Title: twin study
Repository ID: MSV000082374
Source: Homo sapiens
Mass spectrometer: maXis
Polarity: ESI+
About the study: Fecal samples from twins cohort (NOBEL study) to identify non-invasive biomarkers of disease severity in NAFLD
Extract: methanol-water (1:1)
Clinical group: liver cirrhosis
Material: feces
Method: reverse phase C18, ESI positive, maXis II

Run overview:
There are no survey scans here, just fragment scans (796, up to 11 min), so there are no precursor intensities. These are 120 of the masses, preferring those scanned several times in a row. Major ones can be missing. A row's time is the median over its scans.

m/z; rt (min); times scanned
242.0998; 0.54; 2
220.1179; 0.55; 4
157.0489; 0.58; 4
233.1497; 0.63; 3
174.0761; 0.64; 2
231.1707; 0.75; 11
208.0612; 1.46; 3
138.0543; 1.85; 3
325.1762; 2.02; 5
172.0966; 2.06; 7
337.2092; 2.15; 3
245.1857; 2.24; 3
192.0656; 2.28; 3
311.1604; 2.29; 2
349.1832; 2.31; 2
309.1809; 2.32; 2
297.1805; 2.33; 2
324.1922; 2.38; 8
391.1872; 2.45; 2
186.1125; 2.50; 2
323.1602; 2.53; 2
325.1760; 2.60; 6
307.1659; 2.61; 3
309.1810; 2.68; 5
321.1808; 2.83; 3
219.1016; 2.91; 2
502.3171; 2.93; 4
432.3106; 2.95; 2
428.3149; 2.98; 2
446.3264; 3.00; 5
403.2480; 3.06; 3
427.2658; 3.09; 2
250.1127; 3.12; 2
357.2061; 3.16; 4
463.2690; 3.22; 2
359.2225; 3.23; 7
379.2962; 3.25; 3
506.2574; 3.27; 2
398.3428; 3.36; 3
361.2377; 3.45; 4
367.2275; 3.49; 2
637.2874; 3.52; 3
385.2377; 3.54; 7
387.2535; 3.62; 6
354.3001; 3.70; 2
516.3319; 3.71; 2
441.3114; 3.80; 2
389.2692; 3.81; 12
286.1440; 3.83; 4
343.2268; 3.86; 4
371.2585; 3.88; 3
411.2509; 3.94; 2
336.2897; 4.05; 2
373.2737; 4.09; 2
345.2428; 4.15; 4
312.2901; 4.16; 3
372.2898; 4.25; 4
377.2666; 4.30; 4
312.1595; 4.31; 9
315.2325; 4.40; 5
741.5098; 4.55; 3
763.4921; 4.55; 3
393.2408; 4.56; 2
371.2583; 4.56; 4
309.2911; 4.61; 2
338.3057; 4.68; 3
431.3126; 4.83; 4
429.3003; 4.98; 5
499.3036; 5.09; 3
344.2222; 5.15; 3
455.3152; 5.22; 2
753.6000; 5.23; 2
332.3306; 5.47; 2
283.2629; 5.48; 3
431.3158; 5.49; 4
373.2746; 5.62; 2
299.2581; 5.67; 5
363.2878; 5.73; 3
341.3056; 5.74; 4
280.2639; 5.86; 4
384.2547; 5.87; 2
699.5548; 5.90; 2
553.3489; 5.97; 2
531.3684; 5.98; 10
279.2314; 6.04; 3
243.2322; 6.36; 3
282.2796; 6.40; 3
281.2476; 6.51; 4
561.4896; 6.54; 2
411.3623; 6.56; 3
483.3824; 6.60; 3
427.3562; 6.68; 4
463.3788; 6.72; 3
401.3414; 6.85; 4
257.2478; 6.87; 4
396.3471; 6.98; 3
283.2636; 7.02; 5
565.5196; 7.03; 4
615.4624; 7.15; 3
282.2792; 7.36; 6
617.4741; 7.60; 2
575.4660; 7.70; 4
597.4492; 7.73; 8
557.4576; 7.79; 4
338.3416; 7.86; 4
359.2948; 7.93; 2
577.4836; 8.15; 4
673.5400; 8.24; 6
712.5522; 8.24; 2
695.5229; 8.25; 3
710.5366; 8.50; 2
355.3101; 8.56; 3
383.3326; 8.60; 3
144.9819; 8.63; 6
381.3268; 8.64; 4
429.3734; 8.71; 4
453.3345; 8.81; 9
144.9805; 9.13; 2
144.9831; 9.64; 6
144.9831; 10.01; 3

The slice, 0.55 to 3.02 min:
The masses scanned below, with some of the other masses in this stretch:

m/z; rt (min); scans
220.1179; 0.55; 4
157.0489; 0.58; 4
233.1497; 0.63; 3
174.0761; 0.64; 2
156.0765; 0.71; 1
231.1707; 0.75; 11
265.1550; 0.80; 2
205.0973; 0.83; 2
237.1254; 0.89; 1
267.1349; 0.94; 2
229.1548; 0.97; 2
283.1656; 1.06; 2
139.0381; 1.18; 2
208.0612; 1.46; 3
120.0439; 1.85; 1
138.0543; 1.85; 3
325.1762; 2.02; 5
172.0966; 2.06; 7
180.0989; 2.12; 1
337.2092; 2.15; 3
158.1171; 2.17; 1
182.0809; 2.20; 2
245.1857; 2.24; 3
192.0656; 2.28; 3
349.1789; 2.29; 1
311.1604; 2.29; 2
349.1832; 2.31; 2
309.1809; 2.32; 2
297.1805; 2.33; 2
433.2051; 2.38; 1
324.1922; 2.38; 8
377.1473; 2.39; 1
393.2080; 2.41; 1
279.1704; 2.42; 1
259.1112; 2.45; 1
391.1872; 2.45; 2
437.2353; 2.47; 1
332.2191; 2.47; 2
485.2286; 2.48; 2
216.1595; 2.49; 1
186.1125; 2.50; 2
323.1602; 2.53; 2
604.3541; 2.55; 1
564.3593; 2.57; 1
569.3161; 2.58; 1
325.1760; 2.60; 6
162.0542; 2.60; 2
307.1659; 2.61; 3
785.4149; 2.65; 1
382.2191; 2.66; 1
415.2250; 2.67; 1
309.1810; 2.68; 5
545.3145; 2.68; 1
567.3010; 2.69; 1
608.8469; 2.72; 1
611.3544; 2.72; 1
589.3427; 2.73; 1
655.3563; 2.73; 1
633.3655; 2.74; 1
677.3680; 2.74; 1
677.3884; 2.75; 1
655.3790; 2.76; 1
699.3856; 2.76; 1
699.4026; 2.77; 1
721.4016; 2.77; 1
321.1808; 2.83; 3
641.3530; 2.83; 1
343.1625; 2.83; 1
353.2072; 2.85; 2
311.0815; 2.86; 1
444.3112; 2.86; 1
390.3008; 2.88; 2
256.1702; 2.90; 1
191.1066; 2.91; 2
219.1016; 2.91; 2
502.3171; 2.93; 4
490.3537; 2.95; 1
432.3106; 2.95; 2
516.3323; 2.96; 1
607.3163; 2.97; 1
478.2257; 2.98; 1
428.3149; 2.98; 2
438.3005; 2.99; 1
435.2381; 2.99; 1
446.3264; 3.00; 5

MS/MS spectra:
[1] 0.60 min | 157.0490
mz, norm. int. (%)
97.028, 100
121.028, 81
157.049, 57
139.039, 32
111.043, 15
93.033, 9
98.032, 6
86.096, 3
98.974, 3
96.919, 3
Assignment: Composition C7H9O4+; not identified further.
Peaks:
157.049: C7H9O4+ (precursor)
139.039: C7H7O3+ (H2O lost)
121.028: C7H5O2+ (2 H2O lost)
111.043: C6H7O2+ (CH2O2 lost)
97.028: C5H5O2+ (C2H4O2 lost)
93.033: C6H5O+ (CH2O2 + H2O lost)

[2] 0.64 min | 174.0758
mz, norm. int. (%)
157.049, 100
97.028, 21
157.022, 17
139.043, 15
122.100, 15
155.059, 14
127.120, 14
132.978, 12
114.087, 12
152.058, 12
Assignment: Ion formula probably C7H12NO4+.
Peaks:
157.049: C7H9O4+ (NH3 lost)
97.028: C5H5O2+ (C2H7NO2 lost)

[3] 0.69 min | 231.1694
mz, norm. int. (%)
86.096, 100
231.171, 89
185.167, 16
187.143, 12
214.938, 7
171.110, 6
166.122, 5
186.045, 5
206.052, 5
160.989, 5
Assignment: C11H23N2O3+; most likely C11H22N2O3 as [M+H]+. No structure assigned. Likely class: Carboxylic acids and derivatives.
Peaks:
231.171: C11H23N2O3+ (precursor)
187.143: C9H19N2O2+ (C2H4O lost)
166.122: C10H16NO+
86.096: C5H12N+
Structure candidates for C11H22N2O3 [M+H]+, most likely first:
0.14 Leucylvaline, CC(C)CC(N)C(=O)NC(C(=O)O)C(C)C
0.14 H-Ile-Val-OH, CCC(C)C(N)C(=O)NC(C(=O)O)C(C)C
0.72 none of these

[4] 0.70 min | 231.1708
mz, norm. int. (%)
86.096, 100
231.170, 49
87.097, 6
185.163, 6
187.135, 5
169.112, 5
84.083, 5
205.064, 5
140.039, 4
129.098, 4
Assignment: C11H23N2O3+; most likely C11H22N2O3 as [M+H]+. No structure assigned. Likely class: Carboxylic acids and derivatives.
Peaks:
231.170: C11H23N2O3+ (precursor)
185.163: C10H21N2O+ (CH2O2 lost)
86.096: C5H12N+

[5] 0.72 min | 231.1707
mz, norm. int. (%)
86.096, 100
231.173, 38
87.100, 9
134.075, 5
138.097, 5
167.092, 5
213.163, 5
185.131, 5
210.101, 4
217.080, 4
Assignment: C11H23N2O3+; most likely C11H22N2O3 as [M+H]+. No structure assigned. Likely class: Carboxylic acids and derivatives.
Peaks:
86.096: C5H12N+

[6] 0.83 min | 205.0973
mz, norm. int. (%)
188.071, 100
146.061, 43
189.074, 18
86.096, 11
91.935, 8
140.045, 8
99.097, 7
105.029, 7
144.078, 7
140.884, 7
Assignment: C11H13N2O2+; most likely C11H12N2O2 as [M+H]+. No structure assigned.
Peaks:
188.071: C11H10NO2+ (NH3 lost)
Structure candidates for C11H12N2O2 [M+H]+, most likely first:
0.10 Tryptophan, NC(Cc1c[nH]c2ccccc12)C(=O)O
0.07 2-(1H-indol-3-ylmethylamino)acetic acid, O=C(O)CNCc1c[nH]c2ccccc12
0.83 none of these

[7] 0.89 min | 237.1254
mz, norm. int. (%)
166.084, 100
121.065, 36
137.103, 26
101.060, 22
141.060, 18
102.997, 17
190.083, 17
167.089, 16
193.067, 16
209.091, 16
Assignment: Small ions: 121.065 C8H9O+, 101.060 C5H9O2+.

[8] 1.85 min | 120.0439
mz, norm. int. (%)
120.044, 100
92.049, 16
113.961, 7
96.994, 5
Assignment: C7H6NO+; most likely C7H5NO as [M+H]+. No structure assigned.
Peaks:
120.044: C7H6NO+ (precursor)
92.049: C6H6N+ (CO lost)

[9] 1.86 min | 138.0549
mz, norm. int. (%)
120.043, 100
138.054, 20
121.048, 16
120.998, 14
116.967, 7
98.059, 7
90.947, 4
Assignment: Composition C7H8NO2+; not identified further.
Peaks:
138.054: C7H8NO2+ (precursor)
120.043: C7H6NO+ (H2O lost)

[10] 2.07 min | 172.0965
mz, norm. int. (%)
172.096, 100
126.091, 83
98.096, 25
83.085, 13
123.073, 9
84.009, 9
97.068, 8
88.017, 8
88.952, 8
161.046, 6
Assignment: C8H14NO3+; most likely C8H13NO3 as [M+H]+. No structure assigned. Likely class: Carboxylic acids and derivatives.
Peaks:
172.096: C8H14NO3+ (precursor)
126.091: C7H12NO+ (CH2O2 lost)
98.096: C6H12N+ (C2H2O3 lost)
83.085: C6H11+ (C2H3NO3 lost)

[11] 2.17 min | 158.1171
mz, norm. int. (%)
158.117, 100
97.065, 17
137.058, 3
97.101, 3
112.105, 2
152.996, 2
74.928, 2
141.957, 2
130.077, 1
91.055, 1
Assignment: Composition C8H16NO2+; not identified further.
Peaks:
158.117: C8H16NO2+ (precursor)
97.101: C7H13+ (CH3NO2 lost)
97.065: C6H9O+ (C2H7NO lost)
91.055: C7H7+

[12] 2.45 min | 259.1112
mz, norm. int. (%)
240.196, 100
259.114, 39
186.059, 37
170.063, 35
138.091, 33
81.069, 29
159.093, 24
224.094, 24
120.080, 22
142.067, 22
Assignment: Small ions: 138.091 C8H12NO+, 120.080 C8H10N+, 81.069 C6H9+. Often a marker: 120.080 (phenylalanine immonium); isomers are possible.

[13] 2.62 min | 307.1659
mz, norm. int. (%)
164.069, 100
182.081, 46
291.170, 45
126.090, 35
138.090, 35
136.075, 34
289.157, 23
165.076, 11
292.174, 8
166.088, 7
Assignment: Composition C16H23N2O4+; not identified further.
Peaks:
182.081: C9H12NO3+
164.069: C9H10NO2+
138.090: C8H12NO+
136.075: C8H10NO+
126.090: C7H12NO+

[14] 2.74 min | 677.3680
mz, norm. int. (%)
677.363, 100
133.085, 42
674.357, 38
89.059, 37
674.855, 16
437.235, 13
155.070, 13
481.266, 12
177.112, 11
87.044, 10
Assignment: Small ions: 89.059 C4H9O2+, 87.044 C4H7O2+. Often a marker: 89.059 (polyethylene glycol unit); isomers are possible.

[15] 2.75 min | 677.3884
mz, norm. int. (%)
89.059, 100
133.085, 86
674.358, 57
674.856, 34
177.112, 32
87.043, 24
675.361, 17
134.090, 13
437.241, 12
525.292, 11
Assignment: Small ions: 89.059 C4H9O2+, 87.043 C4H7O2+. Often a marker: 89.059 (polyethylene glycol unit); isomers are possible.

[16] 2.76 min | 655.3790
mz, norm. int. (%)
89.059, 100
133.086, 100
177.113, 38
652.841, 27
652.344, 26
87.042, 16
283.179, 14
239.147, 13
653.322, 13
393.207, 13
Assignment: Small ions: 133.086 C6H13O3+, 89.059 C4H9O2+. Often a marker: 133.086 (polyethylene glycol unit), 89.059 (polyethylene glycol unit); isomers are possible.

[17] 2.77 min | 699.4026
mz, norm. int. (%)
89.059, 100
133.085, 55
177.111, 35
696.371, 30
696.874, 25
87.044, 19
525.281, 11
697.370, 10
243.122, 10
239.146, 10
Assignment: Small ions: 89.059 C4H9O2+, 87.044 C4H7O2+. Often a marker: 89.059 (polyethylene glycol unit); isomers are possible.

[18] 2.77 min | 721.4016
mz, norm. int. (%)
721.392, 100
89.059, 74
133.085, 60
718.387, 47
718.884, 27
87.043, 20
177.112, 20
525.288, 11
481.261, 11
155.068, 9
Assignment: Small ions: 89.059 C4H9O2+, 87.043 C4H7O2+. Often a marker: 89.059 (polyethylene glycol unit); isomers are possible.

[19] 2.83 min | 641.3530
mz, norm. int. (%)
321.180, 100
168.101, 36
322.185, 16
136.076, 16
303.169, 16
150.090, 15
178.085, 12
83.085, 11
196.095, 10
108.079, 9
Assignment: C34H49N4O8+; most likely C17H24N2O4 as [2M+H]+. No structure assigned. This ion alone may not settle the call.
Peaks:
321.180: C17H25N2O4+
303.169: C17H23N2O3+
178.085: C10H12NO2+
168.101: C9H14NO2+
150.090: C9H12NO+
136.076: C8H10NO+
83.085: C6H11+

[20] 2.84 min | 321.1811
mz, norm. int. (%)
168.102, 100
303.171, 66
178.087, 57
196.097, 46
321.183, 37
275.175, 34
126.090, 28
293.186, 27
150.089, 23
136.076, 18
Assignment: Comes out with scan 19, and together they fit one molecule, C17H24N2O4, as [2M+H]+ there and [M+H]+ here. The ion is then C17H25N2O4+.
Peaks:
321.183: C17H25N2O4+ (precursor)
303.171: C17H23N2O3+ (H2O lost)
293.186: C16H25N2O3+ (CO lost)
275.175: C16H23N2O2+ (CH2O2 lost)
196.097: C10H14NO3+
178.087: C10H12NO2+
168.102: C9H14NO2+
136.076: C8H10NO+
126.090: C7H12NO+

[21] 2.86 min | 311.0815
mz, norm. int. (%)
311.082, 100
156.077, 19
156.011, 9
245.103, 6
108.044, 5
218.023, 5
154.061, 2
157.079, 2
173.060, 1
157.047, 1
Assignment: Likely Sulfadimethoxine, COc1cc(NS(=O)(=O)c2ccc(N)cc2)nc(OC)n1 (C12H14N4O4S, [M+H]+). Likely class: Benzene and substituted derivatives.
Peaks:
311.082: C12H15N4O4S+ (precursor)
245.103: C12H13N4O2+ (H2O2S lost)
218.023: C6H8N3O4S+ (*S(=O)(=O)Nc1cc(OC)nc(OC)n1)
156.077: C6H10N3O2+ (*Nc1cc(OC)nc(OC)n1)
156.011: C6H6NO2S+ (*S(=O)(=O)c1ccc(N)cc1)
154.061: C6H8N3O2+ (*Nc1cc(OC)nc(OC)n1)
108.044: C6H6NO+
Structure candidates for C12H14N4O4S [M+H]+, most likely first:
0.79 Sulfadimethoxine, COc1cc(NS(=O)(=O)c2ccc(N)cc2)nc(OC)n1
0.09 sulphamoprine, COc1cc(OC)nc(NS(=O)(=O)c2ccc(N)cc2)n1
0.05 Sulfadoxine, COc1ncnc(NS(=O)(=O)c2ccc(N)cc2)c1OC
0.07 none of these

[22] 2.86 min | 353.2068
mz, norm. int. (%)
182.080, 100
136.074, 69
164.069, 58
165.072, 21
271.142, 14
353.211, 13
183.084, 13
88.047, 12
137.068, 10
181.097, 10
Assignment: C18H29N2O5+; most likely C18H28N2O5 as [M+H]+. No structure assigned.
Peaks:
271.142: C16H19N2O2+
182.080: C9H12NO3+
181.097: C9H13N2O2+
164.069: C9H10NO2+
136.074: C8H10NO+
Structure candidates, most likely first:
0.31 CC(C)(C)OC(=O)NC(C=CC(=O)OC1CCC1)CC1CCNC1=O as [M+H]+
0.03 CC(C)(C)OC(=O)NC(Cc1ccc(O)cc1)C(=O)OCC1CC1 as [M+NH4]+
0.66 none of these

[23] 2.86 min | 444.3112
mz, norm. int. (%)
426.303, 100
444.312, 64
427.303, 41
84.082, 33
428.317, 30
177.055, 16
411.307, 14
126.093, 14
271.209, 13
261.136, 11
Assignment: Composition C27H42NO4+; not identified further. This scan alone may not settle the call.

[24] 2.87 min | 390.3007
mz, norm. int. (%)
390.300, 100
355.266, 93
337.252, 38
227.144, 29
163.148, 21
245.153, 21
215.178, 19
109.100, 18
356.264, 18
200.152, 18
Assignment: C24H40NO3+; most likely C24H39NO3 as [M+H]+. No structure assigned.

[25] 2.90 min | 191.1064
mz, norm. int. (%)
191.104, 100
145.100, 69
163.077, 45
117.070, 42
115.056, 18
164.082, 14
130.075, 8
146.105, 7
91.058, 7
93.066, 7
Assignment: Mass differences fit CH2O2 to 145.100. Small ions: 145.100 C11H13+, 117.070 C9H9+.

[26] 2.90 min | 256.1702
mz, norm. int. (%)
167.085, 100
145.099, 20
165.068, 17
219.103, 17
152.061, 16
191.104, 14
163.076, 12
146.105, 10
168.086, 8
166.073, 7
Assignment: Ion formula probably C17H22NO+. This scan alone may not settle the call.
Peaks:
167.085: C13H11+ (C4H11NO lost)
152.061: C12H8+•

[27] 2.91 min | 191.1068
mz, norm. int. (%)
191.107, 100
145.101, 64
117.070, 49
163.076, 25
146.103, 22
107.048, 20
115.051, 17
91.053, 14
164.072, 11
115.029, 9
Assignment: C12H15O2+; most likely C12H14O2 as [M+H]+. No structure assigned. This scan alone may not settle the call.
Peaks:
191.107: C12H15O2+ (precursor)
145.101: C11H13+ (CH2O2 lost)
117.070: C9H9+ (C3H6O2 lost)
107.048: C7H7O+ (C5H8O lost)
91.053: C7H7+

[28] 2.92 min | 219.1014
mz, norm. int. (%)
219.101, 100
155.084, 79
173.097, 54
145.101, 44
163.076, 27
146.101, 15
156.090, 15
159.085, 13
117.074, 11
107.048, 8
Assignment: C13H15O3+; most likely C13H14O3 as [M+H]+. No structure assigned. This scan alone may not settle the call.
Peaks:
219.101: C13H15O3+ (precursor)
173.097: C12H13O+ (CH2O2 lost)
155.084: C12H11+ (CH2O2 + H2O lost)
145.101: C11H13+ (C2H2O3 lost)
107.048: C7H7O+
Structure candidates for C13H14O3 [M+H]+, most likely first:
0.11 2-(2-methyl-3-oxo-1,2-dihydroinden-5-yl)propanoic acid, CC1Cc2ccc(C(C)C(=O)O)cc2C1=O
0.89 none of these

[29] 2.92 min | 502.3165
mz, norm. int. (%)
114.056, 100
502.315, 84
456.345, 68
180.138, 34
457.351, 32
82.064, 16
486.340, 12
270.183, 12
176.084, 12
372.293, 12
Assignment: Ion formula probably C29H44NO6+. This scan alone may not settle the call.

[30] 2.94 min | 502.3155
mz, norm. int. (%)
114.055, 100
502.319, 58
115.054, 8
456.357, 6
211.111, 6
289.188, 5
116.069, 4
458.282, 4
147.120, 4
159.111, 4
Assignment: Small ions: 115.054 C9H7+, 114.055 C5H8NO2+.

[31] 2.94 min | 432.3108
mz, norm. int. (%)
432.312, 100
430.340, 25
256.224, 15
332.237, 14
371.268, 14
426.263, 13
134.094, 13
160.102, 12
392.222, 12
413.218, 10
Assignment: Ion formula probably C26H42NO4+.

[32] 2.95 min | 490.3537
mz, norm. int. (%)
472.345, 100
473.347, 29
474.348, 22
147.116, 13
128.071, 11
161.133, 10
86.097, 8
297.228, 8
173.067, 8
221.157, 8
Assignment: Ion formula probably C29H48NO5+. This scan alone may not settle the call.

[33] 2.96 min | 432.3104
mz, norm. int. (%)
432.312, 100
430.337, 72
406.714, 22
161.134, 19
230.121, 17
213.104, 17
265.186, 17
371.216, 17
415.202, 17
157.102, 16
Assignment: Ion formula probably C26H42NO4+. This scan alone may not settle the call. Some main peaks are unassigned, so the spectrum may be mixed.

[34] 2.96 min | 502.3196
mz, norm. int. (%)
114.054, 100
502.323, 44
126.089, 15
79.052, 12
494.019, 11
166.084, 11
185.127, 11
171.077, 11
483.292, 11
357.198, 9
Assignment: Small ions: 114.054 C5H8NO2+.

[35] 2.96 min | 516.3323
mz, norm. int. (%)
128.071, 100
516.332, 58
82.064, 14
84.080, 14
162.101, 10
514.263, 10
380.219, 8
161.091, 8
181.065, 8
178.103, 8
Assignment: Ion formula probably C30H46NO6+. This scan alone may not settle the call.
Peaks:
516.332: C30H46NO6+ (precursor)
181.065: C13H9O+
128.071: C6H10NO2+
84.080: C5H10N+

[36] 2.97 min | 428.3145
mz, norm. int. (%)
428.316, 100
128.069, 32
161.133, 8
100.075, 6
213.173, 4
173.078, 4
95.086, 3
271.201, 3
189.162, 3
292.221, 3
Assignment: Composition C27H42NO3+; not identified further.
Peaks:
428.316: C27H42NO3+ (precursor)
189.162: C14H21+
161.133: C12H17+
128.069: C6H10NO2+
100.075: C5H10NO+
95.086: C7H11+

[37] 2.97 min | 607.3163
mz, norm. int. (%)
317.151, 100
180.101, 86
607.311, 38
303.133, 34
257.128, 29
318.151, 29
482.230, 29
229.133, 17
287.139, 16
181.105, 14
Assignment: C33H43N4O7+; most likely C33H42N4O7 as [M+H]+. No structure assigned. This scan alone may not settle the call.
Peaks:
607.311: C33H43N4O7+ (precursor)
482.230: C31H32NO4+
318.151: C12H22N4O6+•
303.133: C16H19N2O4+
287.139: C16H19N2O3+
257.128: C15H17N2O2+
229.133: C14H17N2O+
180.101: C10H14NO2+

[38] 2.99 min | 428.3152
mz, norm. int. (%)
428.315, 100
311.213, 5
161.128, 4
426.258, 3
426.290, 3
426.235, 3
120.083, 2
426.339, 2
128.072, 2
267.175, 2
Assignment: Ion formula probably C27H42NO3+.

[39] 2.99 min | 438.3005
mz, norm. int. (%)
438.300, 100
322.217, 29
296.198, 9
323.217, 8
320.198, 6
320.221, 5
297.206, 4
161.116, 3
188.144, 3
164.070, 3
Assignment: Ion formula probably C28H40NO3+.
Peaks:
438.300: C28H40NO3+ (precursor)
322.217: C22H28NO+
320.221: C19H30NO3+
320.198: C22H26NO+
297.206: C20H27NO+•
164.070: C9H10NO2+
161.116: C8H17O3+

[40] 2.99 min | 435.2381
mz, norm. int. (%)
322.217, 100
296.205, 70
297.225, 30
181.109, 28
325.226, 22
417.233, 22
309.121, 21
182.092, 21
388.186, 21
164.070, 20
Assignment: Unassigned.

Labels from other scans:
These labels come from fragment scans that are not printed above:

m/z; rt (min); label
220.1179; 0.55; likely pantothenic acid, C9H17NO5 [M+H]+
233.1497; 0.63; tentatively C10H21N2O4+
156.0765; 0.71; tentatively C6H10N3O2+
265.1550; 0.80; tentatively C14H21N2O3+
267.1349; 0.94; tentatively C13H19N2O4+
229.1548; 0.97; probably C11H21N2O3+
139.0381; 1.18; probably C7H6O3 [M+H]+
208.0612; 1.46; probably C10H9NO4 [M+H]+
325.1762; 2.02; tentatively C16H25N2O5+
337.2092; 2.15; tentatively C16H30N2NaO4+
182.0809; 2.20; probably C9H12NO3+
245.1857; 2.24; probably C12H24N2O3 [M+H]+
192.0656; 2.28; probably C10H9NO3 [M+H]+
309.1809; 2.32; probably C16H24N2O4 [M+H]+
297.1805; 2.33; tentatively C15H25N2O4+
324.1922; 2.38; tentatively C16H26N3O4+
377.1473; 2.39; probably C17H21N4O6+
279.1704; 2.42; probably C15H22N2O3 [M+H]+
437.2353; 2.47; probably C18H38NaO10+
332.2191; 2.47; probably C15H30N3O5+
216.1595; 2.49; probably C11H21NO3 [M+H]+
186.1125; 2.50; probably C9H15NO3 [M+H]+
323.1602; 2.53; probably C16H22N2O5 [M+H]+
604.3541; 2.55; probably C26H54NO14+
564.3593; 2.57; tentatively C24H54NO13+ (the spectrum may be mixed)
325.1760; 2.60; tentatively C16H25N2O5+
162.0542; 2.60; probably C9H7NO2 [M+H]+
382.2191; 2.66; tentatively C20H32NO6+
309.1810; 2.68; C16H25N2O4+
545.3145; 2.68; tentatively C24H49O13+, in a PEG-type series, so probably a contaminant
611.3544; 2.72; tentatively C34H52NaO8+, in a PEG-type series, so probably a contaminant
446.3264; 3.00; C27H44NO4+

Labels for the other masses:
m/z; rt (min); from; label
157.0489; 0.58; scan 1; C7H9O4+
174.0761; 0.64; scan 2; tentatively C7H12NO4+
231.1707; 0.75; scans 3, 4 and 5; probably C11H22N2O3 [M+H]+
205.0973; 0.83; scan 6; probably C11H12N2O2 [M+H]+
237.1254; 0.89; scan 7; unlabelled
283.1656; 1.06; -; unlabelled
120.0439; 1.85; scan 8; probably C7H5NO [M+H]+
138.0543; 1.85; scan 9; C7H8NO2+
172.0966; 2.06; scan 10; probably C8H13NO3 [M+H]+
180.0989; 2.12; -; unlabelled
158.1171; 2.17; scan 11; C8H16NO2+
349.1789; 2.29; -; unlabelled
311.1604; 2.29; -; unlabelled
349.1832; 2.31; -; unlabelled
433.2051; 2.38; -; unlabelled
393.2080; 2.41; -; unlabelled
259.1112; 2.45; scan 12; unlabelled
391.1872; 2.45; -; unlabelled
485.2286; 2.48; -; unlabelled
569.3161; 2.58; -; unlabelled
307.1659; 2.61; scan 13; C16H23N2O4+
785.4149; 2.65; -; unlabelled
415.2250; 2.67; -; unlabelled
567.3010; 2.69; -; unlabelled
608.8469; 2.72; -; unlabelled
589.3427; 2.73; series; likely a PEG-type polymer or detergent, one of a series with steps of C2H4O
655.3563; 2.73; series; likely a PEG-type polymer or detergent, one of a series with steps of C2H4O
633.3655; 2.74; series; likely a PEG-type polymer or detergent, one of a series with steps of C2H4O
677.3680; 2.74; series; likely a PEG-type polymer or detergent, one of a series with steps of C2H4O
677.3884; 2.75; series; likely a PEG-type polymer or detergent, one of a series with steps of C2H4O
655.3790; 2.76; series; likely a PEG-type polymer or detergent, one of a series with steps of C2H4O
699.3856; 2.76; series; likely a PEG-type polymer or detergent, one of a series with steps of C2H4O
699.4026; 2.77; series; likely a PEG-type polymer or detergent, one of a series with steps of C2H4O
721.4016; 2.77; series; likely a PEG-type polymer or detergent, one of a series with steps of C2H4O
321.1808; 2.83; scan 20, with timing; probably [M+H]+ of the molecule that gives 641.3530 (C17H24N2O4)
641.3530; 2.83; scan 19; probably C17H24N2O4 [2M+H]+
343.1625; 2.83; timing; probably [M+Na]+ of the molecule that gives 641.3530 (C17H24N2O4)
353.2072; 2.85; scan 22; probably C18H28N2O5 [M+H]+
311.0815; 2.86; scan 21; likely Sulfadimethoxine, C12H14N4O4S [M+H]+, often an added standard
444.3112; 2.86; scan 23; probably C27H42NO4+
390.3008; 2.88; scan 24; probably C24H39NO3 [M+H]+
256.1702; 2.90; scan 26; tentatively C17H22NO+
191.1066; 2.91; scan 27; probably C12H14O2 [M+H]+
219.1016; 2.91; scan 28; probably C13H14O3 [M+H]+
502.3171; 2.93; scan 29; tentatively C29H44NO6+
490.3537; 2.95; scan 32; tentatively C29H48NO5+
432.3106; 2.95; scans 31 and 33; tentatively C26H42NO4+
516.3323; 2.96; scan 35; tentatively C30H46NO6+
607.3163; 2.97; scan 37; probably C33H42N4O7 [M+H]+
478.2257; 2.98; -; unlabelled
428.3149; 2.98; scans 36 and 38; C27H42NO3+
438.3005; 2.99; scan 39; tentatively C28H40NO3+
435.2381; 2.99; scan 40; unlabelled

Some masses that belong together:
- At 2.83 min, 3 masses probably come from one molecule, C17H24N2O4: 641.3530 [2M+H]+, 321.1808 [M+H]+ and 343.1625 [M+Na]+.